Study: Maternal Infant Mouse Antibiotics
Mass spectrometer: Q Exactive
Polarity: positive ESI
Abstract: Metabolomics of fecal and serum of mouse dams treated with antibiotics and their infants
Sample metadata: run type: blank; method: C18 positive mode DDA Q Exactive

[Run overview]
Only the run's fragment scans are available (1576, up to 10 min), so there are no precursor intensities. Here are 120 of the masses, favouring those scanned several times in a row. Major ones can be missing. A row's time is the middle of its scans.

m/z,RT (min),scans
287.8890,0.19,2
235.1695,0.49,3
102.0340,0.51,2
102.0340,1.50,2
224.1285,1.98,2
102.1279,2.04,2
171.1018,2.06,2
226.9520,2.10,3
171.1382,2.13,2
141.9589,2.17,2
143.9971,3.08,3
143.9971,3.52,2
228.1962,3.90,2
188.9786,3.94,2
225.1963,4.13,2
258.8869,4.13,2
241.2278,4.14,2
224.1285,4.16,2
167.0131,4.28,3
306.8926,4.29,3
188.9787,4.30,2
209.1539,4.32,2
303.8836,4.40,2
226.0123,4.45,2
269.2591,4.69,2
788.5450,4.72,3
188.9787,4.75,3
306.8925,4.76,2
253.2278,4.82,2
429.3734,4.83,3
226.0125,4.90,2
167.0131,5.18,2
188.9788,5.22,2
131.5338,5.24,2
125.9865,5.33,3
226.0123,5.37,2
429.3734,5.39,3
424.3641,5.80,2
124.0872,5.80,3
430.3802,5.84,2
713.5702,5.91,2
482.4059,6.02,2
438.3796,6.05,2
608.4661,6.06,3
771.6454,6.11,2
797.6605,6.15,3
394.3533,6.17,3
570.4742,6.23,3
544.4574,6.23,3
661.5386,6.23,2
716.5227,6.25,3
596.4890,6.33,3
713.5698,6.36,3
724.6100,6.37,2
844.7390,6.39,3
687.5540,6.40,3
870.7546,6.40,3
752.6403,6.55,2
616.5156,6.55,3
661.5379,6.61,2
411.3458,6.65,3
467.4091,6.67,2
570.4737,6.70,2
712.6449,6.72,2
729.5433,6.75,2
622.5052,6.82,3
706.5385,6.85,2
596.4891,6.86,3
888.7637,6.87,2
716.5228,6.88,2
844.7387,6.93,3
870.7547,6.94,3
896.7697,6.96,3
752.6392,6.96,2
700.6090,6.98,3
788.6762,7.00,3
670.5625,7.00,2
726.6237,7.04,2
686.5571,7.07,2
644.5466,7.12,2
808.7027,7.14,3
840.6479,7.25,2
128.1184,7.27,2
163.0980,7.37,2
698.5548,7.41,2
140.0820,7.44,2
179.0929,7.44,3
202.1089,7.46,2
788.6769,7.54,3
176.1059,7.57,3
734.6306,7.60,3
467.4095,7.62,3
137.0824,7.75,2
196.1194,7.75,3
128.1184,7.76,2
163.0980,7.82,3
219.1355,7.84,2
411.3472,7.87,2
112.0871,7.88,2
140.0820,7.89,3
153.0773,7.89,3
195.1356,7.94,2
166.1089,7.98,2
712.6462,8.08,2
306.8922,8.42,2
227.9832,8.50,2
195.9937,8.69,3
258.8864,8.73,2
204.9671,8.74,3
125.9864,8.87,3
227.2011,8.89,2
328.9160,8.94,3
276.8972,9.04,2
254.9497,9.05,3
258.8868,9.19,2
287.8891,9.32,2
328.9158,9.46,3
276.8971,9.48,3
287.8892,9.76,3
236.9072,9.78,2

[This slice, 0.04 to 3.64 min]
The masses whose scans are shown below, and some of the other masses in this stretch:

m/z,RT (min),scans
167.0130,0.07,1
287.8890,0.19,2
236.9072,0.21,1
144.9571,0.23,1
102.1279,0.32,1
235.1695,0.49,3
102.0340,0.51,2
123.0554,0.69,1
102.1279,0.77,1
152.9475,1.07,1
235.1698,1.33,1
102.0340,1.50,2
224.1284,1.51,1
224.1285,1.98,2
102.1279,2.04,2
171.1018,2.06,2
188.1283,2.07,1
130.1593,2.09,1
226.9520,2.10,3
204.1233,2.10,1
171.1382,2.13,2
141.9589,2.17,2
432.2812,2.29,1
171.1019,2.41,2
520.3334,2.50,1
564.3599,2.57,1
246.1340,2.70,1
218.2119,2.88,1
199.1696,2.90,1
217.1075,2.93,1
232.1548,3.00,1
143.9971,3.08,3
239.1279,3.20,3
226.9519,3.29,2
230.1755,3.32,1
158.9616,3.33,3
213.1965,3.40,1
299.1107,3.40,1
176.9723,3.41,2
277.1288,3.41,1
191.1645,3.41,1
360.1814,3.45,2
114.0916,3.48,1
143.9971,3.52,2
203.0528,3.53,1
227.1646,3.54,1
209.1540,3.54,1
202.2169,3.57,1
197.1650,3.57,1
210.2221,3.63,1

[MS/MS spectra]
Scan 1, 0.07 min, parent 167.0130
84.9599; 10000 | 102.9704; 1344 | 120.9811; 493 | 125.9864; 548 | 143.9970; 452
Likely inorganic or metal-containing ion.

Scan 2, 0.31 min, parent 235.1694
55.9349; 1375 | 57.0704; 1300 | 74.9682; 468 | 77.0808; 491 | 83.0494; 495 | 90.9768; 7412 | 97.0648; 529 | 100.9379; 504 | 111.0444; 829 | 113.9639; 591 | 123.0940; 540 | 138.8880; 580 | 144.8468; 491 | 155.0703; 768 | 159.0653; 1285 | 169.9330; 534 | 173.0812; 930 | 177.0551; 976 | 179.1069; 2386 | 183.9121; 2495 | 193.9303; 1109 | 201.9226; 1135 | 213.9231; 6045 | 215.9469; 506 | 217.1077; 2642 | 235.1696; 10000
Tentative composition C15H23O2+. This spectrum alone may not be enough to confirm it. Some main peaks are unassigned, so the spectrum may be mixed.

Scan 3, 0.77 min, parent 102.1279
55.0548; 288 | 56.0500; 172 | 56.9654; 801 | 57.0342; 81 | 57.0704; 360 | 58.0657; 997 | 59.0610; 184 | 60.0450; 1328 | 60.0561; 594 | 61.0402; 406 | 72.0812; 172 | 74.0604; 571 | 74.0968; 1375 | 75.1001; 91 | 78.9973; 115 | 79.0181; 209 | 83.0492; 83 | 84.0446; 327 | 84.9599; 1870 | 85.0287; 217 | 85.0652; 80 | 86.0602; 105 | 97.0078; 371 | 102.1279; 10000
Ion C6H16N+, likely [M+H]+ of C6H15N; structure open.

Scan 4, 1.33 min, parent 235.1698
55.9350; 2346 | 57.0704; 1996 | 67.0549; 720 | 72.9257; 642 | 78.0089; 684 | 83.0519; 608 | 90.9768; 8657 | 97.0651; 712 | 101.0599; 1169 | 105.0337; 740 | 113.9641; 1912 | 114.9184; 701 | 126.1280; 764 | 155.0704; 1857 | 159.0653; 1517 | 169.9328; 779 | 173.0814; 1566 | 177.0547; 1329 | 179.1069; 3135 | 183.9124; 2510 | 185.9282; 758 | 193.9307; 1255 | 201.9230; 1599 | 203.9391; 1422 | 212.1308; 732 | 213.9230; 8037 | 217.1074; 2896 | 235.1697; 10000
Tentative composition C15H23O2+. This spectrum alone may not be enough to confirm it. Some main peaks are unassigned, so the spectrum may be mixed.

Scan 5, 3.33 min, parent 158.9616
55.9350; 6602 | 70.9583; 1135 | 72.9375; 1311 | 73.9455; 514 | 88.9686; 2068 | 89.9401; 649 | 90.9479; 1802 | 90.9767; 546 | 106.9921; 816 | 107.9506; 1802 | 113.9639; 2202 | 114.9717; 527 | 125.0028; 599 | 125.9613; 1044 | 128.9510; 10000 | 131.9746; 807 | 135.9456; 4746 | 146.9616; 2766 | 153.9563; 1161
Likely salt cluster ion.

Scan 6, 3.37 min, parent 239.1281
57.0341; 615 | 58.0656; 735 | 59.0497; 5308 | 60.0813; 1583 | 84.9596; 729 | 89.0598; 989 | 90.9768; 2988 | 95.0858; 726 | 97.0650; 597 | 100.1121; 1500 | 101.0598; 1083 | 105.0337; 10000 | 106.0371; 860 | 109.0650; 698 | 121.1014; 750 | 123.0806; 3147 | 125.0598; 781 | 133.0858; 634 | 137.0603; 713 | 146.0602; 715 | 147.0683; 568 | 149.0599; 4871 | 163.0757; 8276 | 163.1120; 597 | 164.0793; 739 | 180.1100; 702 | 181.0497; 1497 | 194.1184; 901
Tentative composition C13H19O4+.
Peak assignments: 57.0341 C3H5O+ (C10H14O3 lost) | 59.0497 C3H7O+ (C10H12O3 lost) | 89.0598 C4H9O2+ (C9H10O2 lost) | 95.0858 C7H11+ (C6H8O4 lost) | 97.0650 C6H9O+ (C7H10O3 lost) | 101.0598 C5H9O2+ (C8H10O2 lost) | 105.0337 C7H5O+ (C6H14O3 lost) | 109.0650 C7H9O+ (C6H10O3 lost) | 121.1014 C9H13+ (C4H6O4 lost) | 123.0806 C8H11O+ (C5H8O3 lost) | 125.0598 C7H9O2+ (C6H10O2 lost) | 133.0858 C6H13O3+ (C7H6O lost) | 137.0603 C8H9O2+ (C5H10O2 lost) | 149.0599 C9H9O2+ (C4H10O2 lost) | 163.0757 C10H11O2+ (C3H8O2 lost) | 163.1120 C11H15O+ (C2H4O3 lost) | 181.0497 C9H9O4+ (C4H10 lost)

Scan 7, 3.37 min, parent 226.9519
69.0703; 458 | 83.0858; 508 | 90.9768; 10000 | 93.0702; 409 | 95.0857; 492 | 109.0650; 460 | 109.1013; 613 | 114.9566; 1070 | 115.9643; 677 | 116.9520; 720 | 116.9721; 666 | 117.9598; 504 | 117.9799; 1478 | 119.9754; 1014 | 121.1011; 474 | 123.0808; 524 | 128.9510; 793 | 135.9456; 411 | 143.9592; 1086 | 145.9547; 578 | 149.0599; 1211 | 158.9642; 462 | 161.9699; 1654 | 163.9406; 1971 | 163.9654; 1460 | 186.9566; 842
Likely salt cluster ion.

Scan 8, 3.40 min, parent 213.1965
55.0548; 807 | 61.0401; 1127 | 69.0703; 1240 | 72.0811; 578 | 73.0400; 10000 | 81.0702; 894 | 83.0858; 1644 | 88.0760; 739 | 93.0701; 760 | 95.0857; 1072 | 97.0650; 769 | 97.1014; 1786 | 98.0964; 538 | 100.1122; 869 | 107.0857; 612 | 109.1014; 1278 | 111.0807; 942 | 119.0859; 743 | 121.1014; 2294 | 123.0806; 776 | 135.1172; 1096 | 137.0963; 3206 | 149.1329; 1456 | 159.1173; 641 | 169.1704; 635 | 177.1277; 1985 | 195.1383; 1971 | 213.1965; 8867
Ion C12H25N2O+, likely [M+H]+ of C12H24N2O; structure open.
Peak assignments: 55.0548 C4H7+ (C8H18N2O lost) | 69.0703 C5H9+ (C7H16N2O lost) | 72.0811 C4H10N+ (C8H15NO lost) | 73.0400 C2H5N2O+ (C10H20 lost) | 81.0702 C6H9+ (C6H16N2O lost) | 83.0858 C6H11+ (C6H14N2O lost) | 88.0760 C4H10NO+ (C8H15N lost) | 93.0701 C7H9+ | 95.0857 C7H11+ (C5H14N2O lost) | 97.0650 C6H9O+ (C6H16N2 lost) | 97.1014 C7H13+ (C5H12N2O lost) | 98.0964 C6H12N+ (C6H13NO lost) | 100.1122 C6H14N+ (C6H11NO lost) | 107.0857 C8H11+ | 109.1014 C8H13+ (C4H12N2O lost) | 111.0807 C7H11O+ (C5H14N2 lost) | 121.1014 C9H13+ | 135.1172 C10H15+ | 149.1329 C11H17+ | 169.1704 C10H21N2+ (C2H4O lost) | 213.1965 C12H25N2O+ precursor

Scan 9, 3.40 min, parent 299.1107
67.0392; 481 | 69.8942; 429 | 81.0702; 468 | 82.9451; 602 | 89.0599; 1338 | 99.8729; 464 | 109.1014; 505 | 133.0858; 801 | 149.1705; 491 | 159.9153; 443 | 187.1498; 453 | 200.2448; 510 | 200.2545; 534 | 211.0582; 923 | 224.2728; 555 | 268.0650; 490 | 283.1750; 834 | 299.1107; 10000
Tentative composition C12H20NaO7+. A better scan would help confirm this.

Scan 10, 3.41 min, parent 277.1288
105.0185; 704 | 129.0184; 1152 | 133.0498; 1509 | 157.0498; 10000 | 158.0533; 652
Neutral formula C12H20O7 ([M+H]+); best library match Triethyl citrate, SMILES CCOC(=O)CC(O)(CC(=O)OCC)C(=O)OCC.
Peak assignments: 105.0185 C3H5O4+ (C9H16O3 lost) | 129.0184 C5H5O4+ (C7H16O3 lost) | 133.0498 C5H9O4+ (C7H12O3 lost) | 157.0498 C7H9O4+ (C5H12O3 lost)

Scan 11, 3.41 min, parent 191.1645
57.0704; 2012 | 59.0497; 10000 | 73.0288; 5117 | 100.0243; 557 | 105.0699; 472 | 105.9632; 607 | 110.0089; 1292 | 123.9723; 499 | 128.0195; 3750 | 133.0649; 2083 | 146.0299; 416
Ion C10H23O3+, likely [M+H]+ of C10H22O3; structure open.
Possible structures for C10H22O3 [M+H]+ (probability): 1-(1-butoxypropan-2-yloxy)propan-2-ol, CCCCOCC(C)OCC(C)O: 27% | 2-(2-butoxypropoxy)propan-1-ol, CCCCOC(C)COC(C)CO: 5% | 3-(3-butoxypropoxy)propan-1-ol, CCCCOCCCOCCCO (in silico): 3% | 1-(2-butoxypropoxy)propan-2-ol, CCCCOC(C)COCC(C)O: 3% | something else: 62%
Peak assignments: 57.0704 C4H9+ (C6H14O3 lost) | 59.0497 C3H7O+ (C7H16O2 lost) | 73.0288 C3H5O2+

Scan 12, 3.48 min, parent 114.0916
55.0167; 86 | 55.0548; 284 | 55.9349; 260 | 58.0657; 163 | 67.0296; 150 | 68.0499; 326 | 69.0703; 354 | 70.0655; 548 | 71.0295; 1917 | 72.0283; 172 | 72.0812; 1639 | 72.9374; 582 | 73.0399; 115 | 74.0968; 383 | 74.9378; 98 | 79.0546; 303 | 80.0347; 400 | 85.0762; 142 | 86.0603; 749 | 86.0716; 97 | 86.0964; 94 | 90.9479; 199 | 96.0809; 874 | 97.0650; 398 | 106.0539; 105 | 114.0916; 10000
Ion C6H12NO+, likely [M+H]+ of C6H11NO; structure open.
Possible structures for C6H11NO [M+H]+ (probability): 3-iminohexan-2-one, CCCC(=N)C(C)=O: 8% | 2-Acetylpyrrolidine, CC(=O)C1CCCN1: 5% | 5-iminohexan-2-one, CC(=N)CCC(C)=O: 3% | something else: 84%
Peak assignments: 55.0548 C4H7+ (C2H5NO lost) | 58.0657 C3H8N+ (C3H4O lost) | 68.0499 C4H6N+ (C2H6O lost) | 69.0703 C5H9+ (CH3NO lost) | 70.0655 C4H8N+ (C2H4O lost) | 72.0812 C4H10N+ (C2H2O lost) | 79.0546 C6H7+ (H2O + NH3 lost) | 86.0603 C4H8NO+ (C2H4 lost) | 86.0964 C5H12N+ (CO lost) | 96.0809 C6H10N+ (H2O lost) | 97.0650 C6H9O+ (NH3 lost) | 114.0916 C6H12NO+ precursor

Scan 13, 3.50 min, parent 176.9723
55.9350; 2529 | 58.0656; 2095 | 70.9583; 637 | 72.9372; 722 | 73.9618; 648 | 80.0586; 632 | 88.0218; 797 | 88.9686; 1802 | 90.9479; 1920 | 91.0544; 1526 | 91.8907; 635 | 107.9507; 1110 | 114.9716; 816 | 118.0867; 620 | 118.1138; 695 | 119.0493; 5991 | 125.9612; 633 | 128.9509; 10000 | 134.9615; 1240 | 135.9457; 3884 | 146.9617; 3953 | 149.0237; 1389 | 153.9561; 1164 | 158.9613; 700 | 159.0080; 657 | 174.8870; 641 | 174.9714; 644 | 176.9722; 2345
Likely inorganic or metal-containing ion.

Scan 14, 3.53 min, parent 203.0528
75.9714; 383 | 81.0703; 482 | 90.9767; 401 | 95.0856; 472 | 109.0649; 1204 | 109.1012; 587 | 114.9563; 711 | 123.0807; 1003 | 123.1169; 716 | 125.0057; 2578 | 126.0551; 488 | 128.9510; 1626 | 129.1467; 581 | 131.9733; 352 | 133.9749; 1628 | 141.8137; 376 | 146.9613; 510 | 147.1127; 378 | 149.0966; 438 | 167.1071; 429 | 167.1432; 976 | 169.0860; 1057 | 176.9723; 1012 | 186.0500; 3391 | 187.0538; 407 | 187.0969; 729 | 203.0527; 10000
[M+H]+ of C12H10OS, probably Diphenylsulfoxide, [O-][S+](c1ccccc1)c1ccccc1.

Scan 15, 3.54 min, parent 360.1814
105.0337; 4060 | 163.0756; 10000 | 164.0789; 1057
[M+NH4]+ of C20H22O5; best candidate, uncertain: Di(propylene glycol) dibenzoate, CC(COCC(C)OC(=O)c1ccccc1)OC(=O)c1ccccc1.
Possible structures for C20H22O5 [M+NH4]+ (probability): Di(propylene glycol) dibenzoate, CC(COCC(C)OC(=O)c1ccccc1)OC(=O)c1ccccc1: 63% | 2-(2-benzoyloxypropoxy)propyl benzoate, CC(COC(=O)c1ccccc1)OCC(C)OC(=O)c1ccccc1: 14% | 2-(1-benzoyloxypropan-2-yloxy)propyl benzoate, CC(COC(=O)c1ccccc1)OC(C)COC(=O)c1ccccc1: 6% | 3-(3-benzoyloxypropoxy)propyl benzoate, O=C(OCCCOCCCOC(=O)c1ccccc1)c1ccccc1: 4% | something else: 13%
Peak assignments: 105.0337 C7H5O+ | 163.0756 C10H11O2+ (C10H15NO3 lost)

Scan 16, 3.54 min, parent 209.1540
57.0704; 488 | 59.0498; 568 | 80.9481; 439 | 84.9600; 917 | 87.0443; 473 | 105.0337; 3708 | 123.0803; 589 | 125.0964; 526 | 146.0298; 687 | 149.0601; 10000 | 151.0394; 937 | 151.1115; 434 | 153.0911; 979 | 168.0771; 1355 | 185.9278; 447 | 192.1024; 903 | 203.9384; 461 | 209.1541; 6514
Ion formula C13H21O2+; adduct and structure open. A better scan would help confirm this. Some main peaks are unassigned, so the spectrum may be mixed.

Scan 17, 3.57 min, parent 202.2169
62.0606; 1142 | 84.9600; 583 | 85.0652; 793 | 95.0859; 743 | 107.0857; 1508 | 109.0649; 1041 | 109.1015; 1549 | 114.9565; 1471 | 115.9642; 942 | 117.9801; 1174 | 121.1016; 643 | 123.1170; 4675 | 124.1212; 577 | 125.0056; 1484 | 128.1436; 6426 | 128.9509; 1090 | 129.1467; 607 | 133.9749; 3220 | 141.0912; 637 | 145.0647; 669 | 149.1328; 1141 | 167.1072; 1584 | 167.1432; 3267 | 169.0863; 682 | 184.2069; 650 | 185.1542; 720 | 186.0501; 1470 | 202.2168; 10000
Ion C12H28NO+, likely [M+H]+ of C12H27NO; structure open.

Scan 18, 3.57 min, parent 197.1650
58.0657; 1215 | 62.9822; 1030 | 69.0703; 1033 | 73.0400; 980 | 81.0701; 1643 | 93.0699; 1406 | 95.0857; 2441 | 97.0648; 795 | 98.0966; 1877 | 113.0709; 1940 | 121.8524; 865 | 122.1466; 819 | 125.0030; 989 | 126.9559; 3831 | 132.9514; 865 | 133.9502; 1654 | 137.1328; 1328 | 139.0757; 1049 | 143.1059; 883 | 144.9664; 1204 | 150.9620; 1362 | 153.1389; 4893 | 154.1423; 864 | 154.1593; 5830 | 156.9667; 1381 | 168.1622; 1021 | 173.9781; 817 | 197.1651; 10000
Tentative composition C11H21N2O+.
Peak assignments: 58.0657 C3H8N+ (C8H13NO lost) | 69.0703 C5H9+ (C6H12N2O lost) | 73.0400 C2H5N2O+ (C9H16 lost) | 81.0701 C6H9+ (C5H12N2O lost) | 93.0699 C7H9+ (C4H12N2O lost) | 95.0857 C7H11+ (C4H10N2O lost) | 97.0648 C6H9O+ (C5H12N2 lost) | 98.0966 C6H12N+ (C5H9NO lost) | 113.0709 C5H9N2O+ (C6H12 lost) | 137.1328 C10H17+ (CH4N2O lost) | 153.1389 C9H17N2+ (C2H4O lost) | 154.1593 C10H20N+ (HNCO lost) | 197.1651 C11H21N2O+ precursor

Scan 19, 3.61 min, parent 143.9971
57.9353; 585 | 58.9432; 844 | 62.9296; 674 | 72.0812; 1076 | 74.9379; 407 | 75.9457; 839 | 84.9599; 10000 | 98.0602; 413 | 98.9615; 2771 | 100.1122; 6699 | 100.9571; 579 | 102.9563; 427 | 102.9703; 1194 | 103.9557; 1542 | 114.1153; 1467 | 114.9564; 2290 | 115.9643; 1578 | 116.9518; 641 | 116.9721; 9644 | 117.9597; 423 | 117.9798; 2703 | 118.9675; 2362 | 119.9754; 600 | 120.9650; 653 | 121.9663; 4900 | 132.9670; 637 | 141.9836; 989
Likely inorganic or metal-containing ion.

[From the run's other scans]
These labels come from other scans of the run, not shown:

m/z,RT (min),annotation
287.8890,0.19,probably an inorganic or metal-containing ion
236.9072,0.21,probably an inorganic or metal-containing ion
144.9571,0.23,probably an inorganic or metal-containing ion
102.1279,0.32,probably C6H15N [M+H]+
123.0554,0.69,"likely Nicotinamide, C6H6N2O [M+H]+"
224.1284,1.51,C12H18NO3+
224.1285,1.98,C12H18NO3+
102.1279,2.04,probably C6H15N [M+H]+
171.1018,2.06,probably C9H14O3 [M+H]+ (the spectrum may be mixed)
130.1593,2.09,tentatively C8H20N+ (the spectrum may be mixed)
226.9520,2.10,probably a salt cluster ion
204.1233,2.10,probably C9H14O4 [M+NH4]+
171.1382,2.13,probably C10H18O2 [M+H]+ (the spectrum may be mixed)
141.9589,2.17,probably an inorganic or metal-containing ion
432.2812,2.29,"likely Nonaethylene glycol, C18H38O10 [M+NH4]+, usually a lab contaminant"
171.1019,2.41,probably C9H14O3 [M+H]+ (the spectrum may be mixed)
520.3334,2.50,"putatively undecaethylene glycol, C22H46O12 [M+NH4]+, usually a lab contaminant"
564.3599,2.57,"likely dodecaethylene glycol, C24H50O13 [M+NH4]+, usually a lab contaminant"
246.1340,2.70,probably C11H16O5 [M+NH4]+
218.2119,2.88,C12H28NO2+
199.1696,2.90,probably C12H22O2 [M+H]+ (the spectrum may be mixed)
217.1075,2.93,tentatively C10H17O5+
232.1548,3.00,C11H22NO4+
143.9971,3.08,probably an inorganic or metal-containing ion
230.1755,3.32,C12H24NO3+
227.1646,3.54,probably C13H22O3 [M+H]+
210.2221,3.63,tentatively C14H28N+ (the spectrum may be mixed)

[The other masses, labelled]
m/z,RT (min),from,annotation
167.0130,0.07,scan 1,probably an inorganic or metal-containing ion
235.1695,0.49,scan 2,tentatively C15H23O2+ (the spectrum may be mixed)
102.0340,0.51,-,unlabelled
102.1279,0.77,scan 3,probably C6H15N [M+H]+
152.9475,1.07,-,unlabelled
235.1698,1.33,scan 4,tentatively C15H23O2+ (the spectrum may be mixed)
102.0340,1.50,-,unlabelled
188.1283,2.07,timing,probably [M+NH4]+ of the molecule that gives 171.1018 (C9H14O3)
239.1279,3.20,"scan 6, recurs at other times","tentatively C13H19O4+ (perhaps background, or a peak's tail)"
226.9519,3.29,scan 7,probably a salt cluster ion
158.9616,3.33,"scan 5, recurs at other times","probably a salt cluster ion (perhaps background, or a peak's tail)"
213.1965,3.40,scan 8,probably C12H24N2O [M+H]+
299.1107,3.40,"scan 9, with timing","probably [M+Na]+ of the molecule that gives 277.1288 (putatively Triethyl citrate), usually a lab contaminant"
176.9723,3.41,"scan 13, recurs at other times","probably an inorganic or metal-containing ion (perhaps background, or a peak's tail)"
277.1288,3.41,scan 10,"putatively Triethyl citrate, C12H20O7 [M+H]+, usually a lab contaminant"
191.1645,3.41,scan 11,probably C10H22O3 [M+H]+
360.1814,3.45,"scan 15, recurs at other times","tentatively Di(propylene glycol) dibenzoate, C20H22O5 [M+NH4]+, usually a lab contaminant (perhaps background, or a peak's tail)"
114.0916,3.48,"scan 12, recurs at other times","probably C6H11NO [M+H]+ (perhaps background, or a peak's tail)"
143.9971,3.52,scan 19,probably an inorganic or metal-containing ion
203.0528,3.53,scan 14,"likely Diphenylsulfoxide, C12H10OS [M+H]+, usually a lab contaminant"
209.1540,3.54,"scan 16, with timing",probably [M+H-H2O]+ of the molecule that gives 227.1646 (C13H22O3)
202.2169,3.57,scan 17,probably C12H27NO [M+H]+
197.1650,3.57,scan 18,tentatively C11H21N2O+

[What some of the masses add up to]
- At 2.06 min, 2 masses probably come from one molecule, C9H14O3: 171.1018 [M+H]+ and 188.1283 [M+NH4]+.
- At 3.41 min, 2 masses probably come from one molecule, putatively Triethyl citrate (C12H20O7), usually a lab contaminant: 277.1288 [M+H]+ and 299.1107 [M+Na]+.
- At 3.54 min, 2 masses probably come from one molecule, C13H22O3: 227.1646 [M+H]+ and 209.1540 [M+H-H2O]+.